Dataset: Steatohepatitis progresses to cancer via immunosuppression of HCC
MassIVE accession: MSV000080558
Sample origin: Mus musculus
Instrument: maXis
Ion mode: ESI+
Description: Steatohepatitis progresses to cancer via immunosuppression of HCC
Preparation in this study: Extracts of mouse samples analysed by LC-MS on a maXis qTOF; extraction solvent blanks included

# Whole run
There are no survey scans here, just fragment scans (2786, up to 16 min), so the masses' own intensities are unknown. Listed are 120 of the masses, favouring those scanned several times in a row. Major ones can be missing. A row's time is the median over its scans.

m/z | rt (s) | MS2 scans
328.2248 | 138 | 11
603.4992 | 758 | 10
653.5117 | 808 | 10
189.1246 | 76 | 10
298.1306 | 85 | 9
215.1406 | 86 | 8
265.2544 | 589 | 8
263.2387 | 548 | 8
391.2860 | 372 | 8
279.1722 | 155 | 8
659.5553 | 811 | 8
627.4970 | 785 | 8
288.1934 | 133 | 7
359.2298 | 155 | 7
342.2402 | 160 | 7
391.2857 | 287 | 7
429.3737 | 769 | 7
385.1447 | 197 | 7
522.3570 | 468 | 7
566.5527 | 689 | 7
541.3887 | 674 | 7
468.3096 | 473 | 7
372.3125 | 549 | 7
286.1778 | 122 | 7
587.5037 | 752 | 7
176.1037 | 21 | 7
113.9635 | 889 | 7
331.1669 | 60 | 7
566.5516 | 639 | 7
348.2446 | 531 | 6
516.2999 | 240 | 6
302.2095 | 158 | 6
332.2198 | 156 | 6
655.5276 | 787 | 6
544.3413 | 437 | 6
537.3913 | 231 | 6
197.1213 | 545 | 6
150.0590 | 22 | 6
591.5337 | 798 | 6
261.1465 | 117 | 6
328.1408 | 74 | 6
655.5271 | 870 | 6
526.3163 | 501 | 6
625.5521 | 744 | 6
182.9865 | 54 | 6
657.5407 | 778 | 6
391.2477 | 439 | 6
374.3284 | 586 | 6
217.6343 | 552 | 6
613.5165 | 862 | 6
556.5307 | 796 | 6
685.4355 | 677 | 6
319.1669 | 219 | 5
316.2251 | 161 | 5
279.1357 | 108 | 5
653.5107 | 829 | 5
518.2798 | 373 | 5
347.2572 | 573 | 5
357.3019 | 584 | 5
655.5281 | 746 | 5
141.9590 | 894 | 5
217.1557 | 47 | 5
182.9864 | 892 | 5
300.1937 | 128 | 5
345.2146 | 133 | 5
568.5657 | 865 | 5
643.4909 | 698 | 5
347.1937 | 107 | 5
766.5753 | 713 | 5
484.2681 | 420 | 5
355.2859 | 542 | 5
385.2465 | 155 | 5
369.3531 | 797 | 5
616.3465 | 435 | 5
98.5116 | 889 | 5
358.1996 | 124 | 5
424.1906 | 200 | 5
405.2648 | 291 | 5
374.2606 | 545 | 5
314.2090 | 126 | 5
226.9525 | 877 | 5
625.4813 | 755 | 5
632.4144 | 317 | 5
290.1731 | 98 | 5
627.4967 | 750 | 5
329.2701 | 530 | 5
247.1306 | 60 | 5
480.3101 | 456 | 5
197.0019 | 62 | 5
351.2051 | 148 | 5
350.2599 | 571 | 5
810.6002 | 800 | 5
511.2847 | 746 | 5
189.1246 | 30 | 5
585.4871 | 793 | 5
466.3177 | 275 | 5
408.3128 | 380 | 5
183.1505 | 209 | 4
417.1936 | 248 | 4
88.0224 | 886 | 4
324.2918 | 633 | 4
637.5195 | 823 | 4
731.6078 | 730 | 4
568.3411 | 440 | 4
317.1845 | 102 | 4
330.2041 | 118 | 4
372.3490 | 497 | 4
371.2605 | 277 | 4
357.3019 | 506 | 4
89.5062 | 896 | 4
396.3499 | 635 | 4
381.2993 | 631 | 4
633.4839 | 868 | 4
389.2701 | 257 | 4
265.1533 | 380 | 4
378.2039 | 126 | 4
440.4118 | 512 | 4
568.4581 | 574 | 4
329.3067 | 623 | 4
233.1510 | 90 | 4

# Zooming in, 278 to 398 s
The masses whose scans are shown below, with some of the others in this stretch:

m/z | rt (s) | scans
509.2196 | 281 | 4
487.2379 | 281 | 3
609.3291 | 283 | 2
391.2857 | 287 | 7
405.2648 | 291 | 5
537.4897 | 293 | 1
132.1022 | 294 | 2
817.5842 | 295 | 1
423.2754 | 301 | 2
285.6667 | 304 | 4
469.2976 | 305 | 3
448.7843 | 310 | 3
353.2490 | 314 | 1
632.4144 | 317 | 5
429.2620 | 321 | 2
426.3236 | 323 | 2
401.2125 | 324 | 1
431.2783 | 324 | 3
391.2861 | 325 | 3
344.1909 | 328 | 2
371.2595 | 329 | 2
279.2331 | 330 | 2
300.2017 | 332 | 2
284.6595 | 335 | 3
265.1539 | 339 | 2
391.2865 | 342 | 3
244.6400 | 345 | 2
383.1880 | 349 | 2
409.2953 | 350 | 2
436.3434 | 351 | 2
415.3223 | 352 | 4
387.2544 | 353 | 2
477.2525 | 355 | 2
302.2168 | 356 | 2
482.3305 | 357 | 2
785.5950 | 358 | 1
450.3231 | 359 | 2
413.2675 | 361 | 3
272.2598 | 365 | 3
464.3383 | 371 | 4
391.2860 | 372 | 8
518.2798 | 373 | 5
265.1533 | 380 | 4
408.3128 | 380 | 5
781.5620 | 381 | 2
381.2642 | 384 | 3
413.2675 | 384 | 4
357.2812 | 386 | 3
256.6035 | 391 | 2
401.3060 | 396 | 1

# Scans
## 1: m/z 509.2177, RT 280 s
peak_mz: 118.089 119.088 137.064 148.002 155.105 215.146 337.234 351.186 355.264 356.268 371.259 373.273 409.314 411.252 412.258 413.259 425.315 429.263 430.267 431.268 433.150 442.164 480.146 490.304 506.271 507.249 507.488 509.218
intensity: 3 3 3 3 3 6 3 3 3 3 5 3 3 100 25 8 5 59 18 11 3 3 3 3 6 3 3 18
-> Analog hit: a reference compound | CC(CCC(=O)O)C1CCC2C3C(O)CC4CC(OS(=O)(=O)O)CCC4(C)C3CC(O)C12C | [M+Na]+ | delta -2.0157 | -H2. Likely C24H38O8S, observed as [M+Na]+. Suggests two fewer hydrogens (one more ring or double bond). The scaffold is a hypothesis.
Annotated peaks:
509.218 precursor
429.263 C24H38NaO5+ (SO3 lost)
411.252 C24H36NaO4+ (H2O4S lost)
355.264 C22H36NaO2+ (C2H2O6S lost)

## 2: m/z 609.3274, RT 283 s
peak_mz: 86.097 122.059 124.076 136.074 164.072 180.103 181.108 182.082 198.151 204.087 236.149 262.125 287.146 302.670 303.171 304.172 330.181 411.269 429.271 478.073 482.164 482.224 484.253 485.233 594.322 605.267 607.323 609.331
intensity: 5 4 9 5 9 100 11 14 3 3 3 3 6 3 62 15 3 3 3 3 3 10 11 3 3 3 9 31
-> Ion C33H45N4O7+, likely [M+H]+ of C33H44N4O7; structure open. Estimated probability 0.91. Likely class: Tetrapyrroles and derivatives.
Annotated peaks:
609.331 precursor
484.253 C31H34NO4+
303.171 C17H23N2O3+
287.146 C21H19O+
182.082 C9H12NO3+
180.103 C10H14NO2+
164.072 C9H10NO2+
124.076 C7H10NO+
86.097 C5H12N+
Ranked candidates for C33H44N4O7 [M+H]+:
CCC1=C(C)C(Cc2[nH]c(Cc3[nH]c(CC4NC(=O)C(C)=C4CCO)c(C)c3CCC(=O)O)c(CCC(=O)O)c2C)NC1=O, p=0.12
CCC1C(=O)NC(Cc2[nH]c(Cc3[nH]c(C=C4NC(=O)C(C)C4CC)c(C)c3CCC(=O)O)c(CCC(=O)O)c2C)C1=CO, p=0.03
not listed, p=0.85

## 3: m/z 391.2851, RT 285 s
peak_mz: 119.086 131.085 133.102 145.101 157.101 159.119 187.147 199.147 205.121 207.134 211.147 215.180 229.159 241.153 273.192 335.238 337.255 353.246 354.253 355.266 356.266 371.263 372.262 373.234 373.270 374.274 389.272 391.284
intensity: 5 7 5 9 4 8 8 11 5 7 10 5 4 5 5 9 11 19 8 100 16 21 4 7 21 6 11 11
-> Composition C24H39O4+; not identified further. Estimated probability 1.00. Likely class: Steroids and steroid derivatives.
Annotated peaks:
391.284 precursor
355.266 C24H35O2+ (2 H2O lost)
337.255 C24H33O+ (3 H2O lost)
229.159 C16H21O+ (C8H18O3 lost)
215.180 C16H23+ (C8H16O4 lost)
211.147 C16H19+
205.121 C13H17O2+ (C11H22O2 lost)
199.147 C15H19+ (C9H20O4 lost)
187.147 C14H19+
159.119 C12H15+
157.101 C12H13+
145.101 C11H13+
133.102 C10H13+
131.085 C10H11+
119.086 C9H11+

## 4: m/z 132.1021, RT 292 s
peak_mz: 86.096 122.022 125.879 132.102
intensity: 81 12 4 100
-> Ion C6H14NO2+, likely [M+H]+ of C6H13NO2; structure open. Estimated probability 0.95.
Annotated peaks:
132.102 precursor
86.096 C5H12N+ (CH2O2 lost)
Ranked candidates for C6H13NO2 [M+H]+:
Isoleucine, CCC(C)C(N)C(=O)O, p=0.27
Leucine, CC(C)CC(N)C(=O)O, p=0.04
not listed, p=0.69

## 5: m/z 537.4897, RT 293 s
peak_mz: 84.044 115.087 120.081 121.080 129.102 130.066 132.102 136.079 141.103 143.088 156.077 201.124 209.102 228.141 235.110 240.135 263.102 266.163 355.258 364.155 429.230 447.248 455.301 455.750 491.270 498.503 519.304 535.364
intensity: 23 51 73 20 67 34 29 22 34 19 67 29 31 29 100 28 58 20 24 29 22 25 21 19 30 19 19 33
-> By mass alone: 120.081 C8H10N+, 115.087 C5H11N2O+.

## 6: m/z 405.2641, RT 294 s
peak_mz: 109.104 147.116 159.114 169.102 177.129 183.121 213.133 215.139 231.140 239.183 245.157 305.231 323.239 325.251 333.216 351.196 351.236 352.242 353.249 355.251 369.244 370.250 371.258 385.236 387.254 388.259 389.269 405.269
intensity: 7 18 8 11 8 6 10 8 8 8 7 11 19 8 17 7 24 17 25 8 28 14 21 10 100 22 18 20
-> Composition C24H37O5+; not identified further. Estimated probability 0.96. Likely class: Steroids and steroid derivatives.
Annotated peaks:
405.269 precursor
387.254 C24H35O4+ (H2O lost)
369.244 C24H33O3+ (2 H2O lost)
325.251 C23H33O+ (CH4O4 lost)
323.239 C23H31O+
305.231 C16H33O5+ (C8H4 lost)
245.157 C16H21O2+ (C8H16O3 lost)
231.140 C15H19O2+ (C9H18O3 lost)
177.129 C12H17O+
169.102 C13H13+
147.116 C11H15+

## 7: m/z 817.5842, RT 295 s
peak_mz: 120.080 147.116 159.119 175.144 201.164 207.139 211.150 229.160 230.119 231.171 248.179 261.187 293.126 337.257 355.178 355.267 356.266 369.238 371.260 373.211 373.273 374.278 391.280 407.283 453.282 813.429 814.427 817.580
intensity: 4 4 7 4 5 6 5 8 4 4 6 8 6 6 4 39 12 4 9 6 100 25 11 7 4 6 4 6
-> Composition C48H81O10+; not identified further. Estimated probability 1.00. Likely class: Steroids and steroid derivatives.
Annotated peaks:
817.580 precursor
453.282 C25H41O7+
407.283 C24H39O5+
373.273 C24H37O3+
373.211 C15H33O10+
371.260 C24H35O3+
355.267 C24H35O2+
355.178 C18H27O7+
337.257 C17H37O6+
293.126 C12H21O8+
261.187 C17H25O2+
229.160 C16H21O+
211.150 C16H19+
207.139 C13H19O2+
201.164 C15H21+
147.116 C11H15+

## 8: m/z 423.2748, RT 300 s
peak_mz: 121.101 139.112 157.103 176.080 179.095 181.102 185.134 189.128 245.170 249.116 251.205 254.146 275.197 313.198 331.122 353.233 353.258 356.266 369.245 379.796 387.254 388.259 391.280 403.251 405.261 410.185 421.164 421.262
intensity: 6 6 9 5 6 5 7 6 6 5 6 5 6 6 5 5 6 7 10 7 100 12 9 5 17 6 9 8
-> Composition C24H39O6+; not identified further. Estimated probability 0.94.
Annotated peaks:
405.261 C24H37O5+ (H2O lost)
387.254 C24H35O4+ (2 H2O lost)
369.245 C24H33O3+ (3 H2O lost)
353.233 C20H33O5+ (C4H6O lost)
189.128 C13H17O+
185.134 C14H17+
181.102 C14H13+
157.103 C12H13+
139.112 C9H15O+
121.101 C9H13+

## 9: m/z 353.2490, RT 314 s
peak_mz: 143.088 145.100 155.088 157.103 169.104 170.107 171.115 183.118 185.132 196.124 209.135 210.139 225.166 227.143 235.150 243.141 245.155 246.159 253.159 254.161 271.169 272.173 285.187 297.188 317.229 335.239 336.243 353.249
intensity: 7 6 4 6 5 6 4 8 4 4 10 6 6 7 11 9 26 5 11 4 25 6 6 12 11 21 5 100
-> Composition C24H33O2+; not identified further. May be an in-source fragment. Estimated probability 1.00.
Annotated peaks:
353.249 precursor
335.239 C24H31O+ (H2O lost)
317.229 C24H29+ (2 H2O lost)
297.188 C20H25O2+ (C4H8 lost)
285.187 C19H25O2+ (C5H8 lost)
271.169 C18H23O2+ (C6H10 lost)
253.159 C18H21O+ (C6H12O lost)
245.155 C16H21O2+ (C8H12 lost)
235.150 C18H19+ (C6H14O2 lost)
227.143 C16H19O+ (C8H14O lost)
225.166 C17H21+ (C7H12O2 lost)
209.135 C16H17+ (C8H16O2 lost)
185.132 C14H17+ (C10H16O2 lost)
183.118 C14H15+ (C10H18O2 lost)
145.100 C11H13+

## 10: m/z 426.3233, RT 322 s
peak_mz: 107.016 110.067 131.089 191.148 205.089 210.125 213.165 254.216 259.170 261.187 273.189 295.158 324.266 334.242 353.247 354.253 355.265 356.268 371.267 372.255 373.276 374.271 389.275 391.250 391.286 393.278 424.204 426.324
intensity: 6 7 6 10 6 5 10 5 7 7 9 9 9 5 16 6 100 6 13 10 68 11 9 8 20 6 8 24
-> Composition C24H44NO5+; not identified further. Estimated probability 0.99. Likely class: Steroids and steroid derivatives.
Annotated peaks:
426.324 precursor
391.286 C24H39O4+ (H2O + NH3 lost)
374.271 C23H36NO3+
373.276 C24H37O3+ (2 H2O + NH3 lost)
355.265 C24H35O2+
213.165 C16H21+
Ranked candidates for C24H40O5 [M+NH4]+:
cholic acid, CC(CCC(=O)O)C1CCC2C3C(O)CC4CC(O)CCC4(C)C3CC(O)C12C, p=0.09
1,3,12-Trihydroxycholan-24-oic acid, CC(CCC(=O)O)C1CCC2C3CCC4CC(O)CC(O)C4(C)C3CC(O)C12C, p=0.05
1beta,3alpha,7alpha-Trihydroxy-5beta-cholan-24-oic Acid, CC(CCC(=O)O)C1CCC2C3C(O)CC4CC(O)CC(O)C4(C)C3CCC12C, p=0.04
avicholic acid, CC(CCC(=O)O)C1C(O)CC2C3C(O)CC4CC(O)CCC4(C)C3CCC21C, p=0.03
not listed, p=0.79

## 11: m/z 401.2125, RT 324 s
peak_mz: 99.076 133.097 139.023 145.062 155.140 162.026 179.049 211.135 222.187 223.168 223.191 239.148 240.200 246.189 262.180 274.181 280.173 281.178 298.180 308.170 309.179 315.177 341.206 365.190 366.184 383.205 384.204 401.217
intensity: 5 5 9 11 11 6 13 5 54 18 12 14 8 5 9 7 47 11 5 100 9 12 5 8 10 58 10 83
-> Ion C22H27F2N4O+; neutral C22H26F2N4O, RDBE 11; structure open.
Annotated peaks:
401.217 precursor
383.205 C22H25F2N4+ (H2O lost)
341.206 C21H26FN2O+ (CHFN2 lost)
280.173 C19H22NO+ (C3H5F2N3 lost)
222.187 C14H24NO+ (C8H3F2N3 lost)
179.049 C13H7O+

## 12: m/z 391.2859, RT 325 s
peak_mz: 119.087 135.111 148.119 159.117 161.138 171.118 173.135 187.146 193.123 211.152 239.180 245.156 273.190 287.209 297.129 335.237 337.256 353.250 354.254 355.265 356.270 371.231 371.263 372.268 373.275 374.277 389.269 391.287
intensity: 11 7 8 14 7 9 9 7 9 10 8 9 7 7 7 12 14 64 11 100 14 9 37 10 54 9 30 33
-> Composition C24H39O4+; not identified further. Estimated probability 1.00. Likely class: Steroids and steroid derivatives.
Annotated peaks:
391.287 precursor
373.275 C24H37O3+ (H2O lost)
355.265 C24H35O2+ (2 H2O lost)
337.256 C24H33O+ (3 H2O lost)
245.156 C16H21O2+ (C8H18O2 lost)
193.123 C12H17O2+ (C12H22O2 lost)
171.118 C13H15+
159.117 C12H15+
119.087 C9H11+

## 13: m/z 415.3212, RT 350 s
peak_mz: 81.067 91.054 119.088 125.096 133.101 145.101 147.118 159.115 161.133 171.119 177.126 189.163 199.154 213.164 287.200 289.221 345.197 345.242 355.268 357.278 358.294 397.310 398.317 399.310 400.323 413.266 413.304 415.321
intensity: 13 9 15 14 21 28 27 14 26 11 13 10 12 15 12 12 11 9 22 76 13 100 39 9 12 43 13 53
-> Composition C27H43O3+; not identified further. Estimated probability 0.98. Likely class: Steroids and steroid derivatives.
Annotated peaks:
415.321 precursor
397.310 C27H41O2+ (H2O lost)
357.278 C24H37O2+ (C3H6O lost)
345.242 C22H33O3+ (C5H10 lost)
287.200 C19H27O2+ (C8H16O lost)
213.164 C16H21+
189.163 C14H21+
171.119 C13H15+
161.133 C12H17+
147.118 C11H15+
145.101 C11H13+
133.101 C10H13+
125.096 C8H13O+
91.054 C7H7+

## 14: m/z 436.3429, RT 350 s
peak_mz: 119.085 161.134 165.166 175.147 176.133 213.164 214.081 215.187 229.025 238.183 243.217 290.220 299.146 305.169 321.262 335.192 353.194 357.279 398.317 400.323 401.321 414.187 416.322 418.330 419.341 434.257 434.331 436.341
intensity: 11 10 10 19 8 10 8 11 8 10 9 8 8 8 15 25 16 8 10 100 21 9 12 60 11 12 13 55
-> Composition C26H46NO4+; not identified further. Estimated probability 0.91.
Annotated peaks:
436.341 precursor
418.330 C26H44NO3+ (H2O lost)
400.323 C26H42NO2+ (2 H2O lost)
357.279 C24H37O2+
238.183 C14H24NO2+ (C12H22O2 lost)
213.164 C16H21+
175.147 C13H19+
161.134 C12H17+
119.085 C9H11+

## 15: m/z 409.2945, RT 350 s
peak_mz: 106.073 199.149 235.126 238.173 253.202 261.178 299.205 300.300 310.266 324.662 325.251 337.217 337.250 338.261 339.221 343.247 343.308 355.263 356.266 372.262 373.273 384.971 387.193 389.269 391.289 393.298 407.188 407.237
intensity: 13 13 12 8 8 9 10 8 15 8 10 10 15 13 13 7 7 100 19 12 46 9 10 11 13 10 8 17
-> Composition C24H41O5+; not identified further. Estimated probability 0.97. Likely class: Steroids and steroid derivatives.
Annotated peaks:
391.289 C24H39O4+ (H2O lost)
373.273 C24H37O3+ (2 H2O lost)
355.263 C24H35O2+ (3 H2O lost)
343.247 C19H35O5+ (C5H6 lost)
325.251 C23H33O+
199.149 C15H19+

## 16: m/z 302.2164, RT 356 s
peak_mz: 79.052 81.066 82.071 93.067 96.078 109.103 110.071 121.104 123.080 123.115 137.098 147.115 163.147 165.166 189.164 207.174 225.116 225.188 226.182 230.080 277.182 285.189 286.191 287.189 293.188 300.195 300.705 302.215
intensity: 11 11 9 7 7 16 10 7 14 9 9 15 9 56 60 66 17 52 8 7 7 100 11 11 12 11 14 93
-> Composition C16H32NO2S+; not identified further. Estimated probability 0.97.
Annotated peaks:
302.215 precursor
285.189 C16H29O2S+ (NH3 lost)
226.182 C13H24NO2+ (C3H8S lost)
207.174 C14H23O+
189.164 C14H21+
163.147 C12H19+
137.098 C9H13O+
123.080 C8H11O+
109.103 C8H13+ (C8H19NO2S lost)

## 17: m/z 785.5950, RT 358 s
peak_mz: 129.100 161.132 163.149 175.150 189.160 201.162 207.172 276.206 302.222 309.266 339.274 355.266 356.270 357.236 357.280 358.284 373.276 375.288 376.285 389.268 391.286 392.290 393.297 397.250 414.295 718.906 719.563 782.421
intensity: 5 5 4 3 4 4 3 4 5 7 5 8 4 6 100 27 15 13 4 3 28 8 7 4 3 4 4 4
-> Composition C48H81O8+; not identified further. Estimated probability 1.00. Likely class: Steroids and steroid derivatives.
Annotated peaks:
393.297 C24H41O4+
391.286 C24H39O4+
375.288 C24H39O3+
373.276 C24H37O3+
357.280 C24H37O2+
355.266 C24H35O2+
161.132 C12H17+
Ranked candidates for C24H40O4 [2M+H]+:
ChenoDeoxyCholic acid, CC(CCC(=O)O)C1CCC2C3C(O)CC4CC(O)CCC4(C)C3CCC12C, p=0.20
Hyodeoxycholic acid, CC(CCC(=O)O)C1CCC2C3CC(O)C4CC(O)CCC4(C)C3CCC12C, p=0.11
Deoxycholic acid, CC(CCC(=O)O)C1CCC2C3CCC4CC(O)CCC4(C)C3CC(O)C12C, p=0.10
CC(CCC(=O)O)C1CCC2C3CCC4CC(O)CCC4(C)C3C(O)CC12C, p=0.07
1beta,3alpha-Dihydroxy-5beta-cholan-24-oic Acid, CC(CCC(=O)O)C1CCC2C3CCC4CC(O)CC(O)C4(C)C3CCC12C, p=0.06
not listed, p=0.46

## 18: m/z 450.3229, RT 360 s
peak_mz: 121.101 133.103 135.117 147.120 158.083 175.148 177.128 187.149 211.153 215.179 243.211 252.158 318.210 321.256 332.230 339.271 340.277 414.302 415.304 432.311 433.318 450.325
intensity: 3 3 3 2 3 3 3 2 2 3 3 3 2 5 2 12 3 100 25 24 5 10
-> Tentative: Glycoursodeoxycholic acid (C26H43NO5, [M+H]+), CC(CCC(=O)NCC(=O)O)C1CCC2C3C(O)CC4CC(O)CCC4(C)C3CCC12C, or a close isomer. The isomer Glycohyodeoxycholic acid (CC(CCC(=O)NCC(=O)O)C1CCC2C3CC(O)C4CC(O)CCC4(C)C3CCC12C) fits about as well. Compound class: Lipids and lipid-like molecules > Steroids and steroid derivatives.
Annotated peaks:
450.325 precursor
432.311 C26H42NO4+ (H2O lost)
414.302 C26H40NO3+ (2 H2O lost)
339.271 C24H35O+
321.256 C24H33+
318.210 C19H28NO3+ (C7H16O2 lost)
252.158 C14H22NO3+ (C12H22O2 lost)
215.179 C16H23+
187.149 C14H19+
177.128 C12H17O+
175.148 C13H19+
158.083 C7H12NO3+
135.117 C10H15+
121.101 C9H13+

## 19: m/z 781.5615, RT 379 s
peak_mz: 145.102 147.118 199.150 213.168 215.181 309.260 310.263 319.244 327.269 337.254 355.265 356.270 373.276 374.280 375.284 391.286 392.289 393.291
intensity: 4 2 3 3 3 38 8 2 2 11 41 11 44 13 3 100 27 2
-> Composition C48H77O8+; not identified further. Estimated probability 1.00. Likely class: Steroids and steroid derivatives.
Annotated peaks:
391.286 C24H39O4+
373.276 C24H37O3+
355.265 C24H35O2+
337.254 C24H33O+
309.260 C23H33+

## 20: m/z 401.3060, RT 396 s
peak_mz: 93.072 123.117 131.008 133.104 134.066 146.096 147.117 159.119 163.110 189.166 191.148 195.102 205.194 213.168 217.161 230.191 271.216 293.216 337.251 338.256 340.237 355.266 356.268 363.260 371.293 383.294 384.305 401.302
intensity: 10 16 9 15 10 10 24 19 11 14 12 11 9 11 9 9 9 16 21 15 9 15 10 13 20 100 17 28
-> Composition C26H41O3+; not identified further. Estimated probability 0.96.
Annotated peaks:
401.302 precursor
383.294 C26H39O2+ (H2O lost)
371.293 C25H39O2+ (CH2O lost)
355.266 C24H35O2+ (C2H6O lost)
337.251 C24H33O+
217.161 C15H21O+ (C11H20O2 lost)
205.194 C15H25+ (C11H16O3 lost)
195.102 C11H15O3+
189.166 C14H21+
147.117 C11H15+
123.117 C9H15+

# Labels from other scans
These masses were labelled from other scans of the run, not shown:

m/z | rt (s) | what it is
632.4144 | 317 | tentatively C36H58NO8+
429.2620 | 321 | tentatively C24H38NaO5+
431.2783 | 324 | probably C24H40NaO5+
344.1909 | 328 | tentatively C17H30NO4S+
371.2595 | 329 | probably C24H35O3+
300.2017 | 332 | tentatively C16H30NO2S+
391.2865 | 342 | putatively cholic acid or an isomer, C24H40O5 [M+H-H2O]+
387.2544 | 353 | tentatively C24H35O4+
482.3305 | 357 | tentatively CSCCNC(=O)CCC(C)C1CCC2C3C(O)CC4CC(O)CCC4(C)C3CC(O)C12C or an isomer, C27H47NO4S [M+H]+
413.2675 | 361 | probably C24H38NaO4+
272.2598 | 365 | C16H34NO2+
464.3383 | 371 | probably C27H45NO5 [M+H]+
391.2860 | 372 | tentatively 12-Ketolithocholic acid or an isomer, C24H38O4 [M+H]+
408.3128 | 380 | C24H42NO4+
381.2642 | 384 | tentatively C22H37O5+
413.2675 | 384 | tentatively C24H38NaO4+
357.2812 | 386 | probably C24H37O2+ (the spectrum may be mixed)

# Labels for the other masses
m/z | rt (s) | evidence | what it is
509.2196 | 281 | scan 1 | probably C24H38O8S [M+Na]+
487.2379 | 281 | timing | probably [M+H]+ of the molecule that gives 509.2196 (C24H38O8S)
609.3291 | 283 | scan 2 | probably C33H44N4O7 [M+H]+
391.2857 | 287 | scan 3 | C24H39O4+
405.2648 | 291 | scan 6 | C24H37O5+
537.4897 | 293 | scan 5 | unlabelled
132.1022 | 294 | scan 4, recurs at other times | probably C6H13NO2 [M+H]+ (perhaps background, or a peak's tail)
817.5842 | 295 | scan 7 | C48H81O10+
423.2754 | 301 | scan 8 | C24H39O6+
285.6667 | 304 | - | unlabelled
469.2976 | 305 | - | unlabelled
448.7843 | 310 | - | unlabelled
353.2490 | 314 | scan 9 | C24H33O2+
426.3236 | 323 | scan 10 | C24H44NO5+
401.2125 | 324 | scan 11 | C22H27F2N4O+
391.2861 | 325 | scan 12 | C24H39O4+
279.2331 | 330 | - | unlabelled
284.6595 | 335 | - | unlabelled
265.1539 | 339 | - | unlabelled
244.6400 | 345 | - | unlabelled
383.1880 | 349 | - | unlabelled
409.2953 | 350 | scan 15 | C24H41O5+
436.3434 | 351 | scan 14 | C26H46NO4+
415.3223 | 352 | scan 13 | C27H43O3+
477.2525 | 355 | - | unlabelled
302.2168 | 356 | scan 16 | C16H32NO2S+
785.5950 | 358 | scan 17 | C48H81O8+
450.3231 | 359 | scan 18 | tentatively Glycoursodeoxycholic acid or an isomer, C26H43NO5 [M+H]+
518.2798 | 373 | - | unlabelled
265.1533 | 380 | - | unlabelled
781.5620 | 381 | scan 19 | C48H77O8+
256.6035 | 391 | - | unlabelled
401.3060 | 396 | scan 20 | C26H41O3+

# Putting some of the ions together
- At 281 s, 2 masses probably come from one molecule, C24H38O8S: 509.2196 [M+Na]+ and 487.2379 [M+H]+.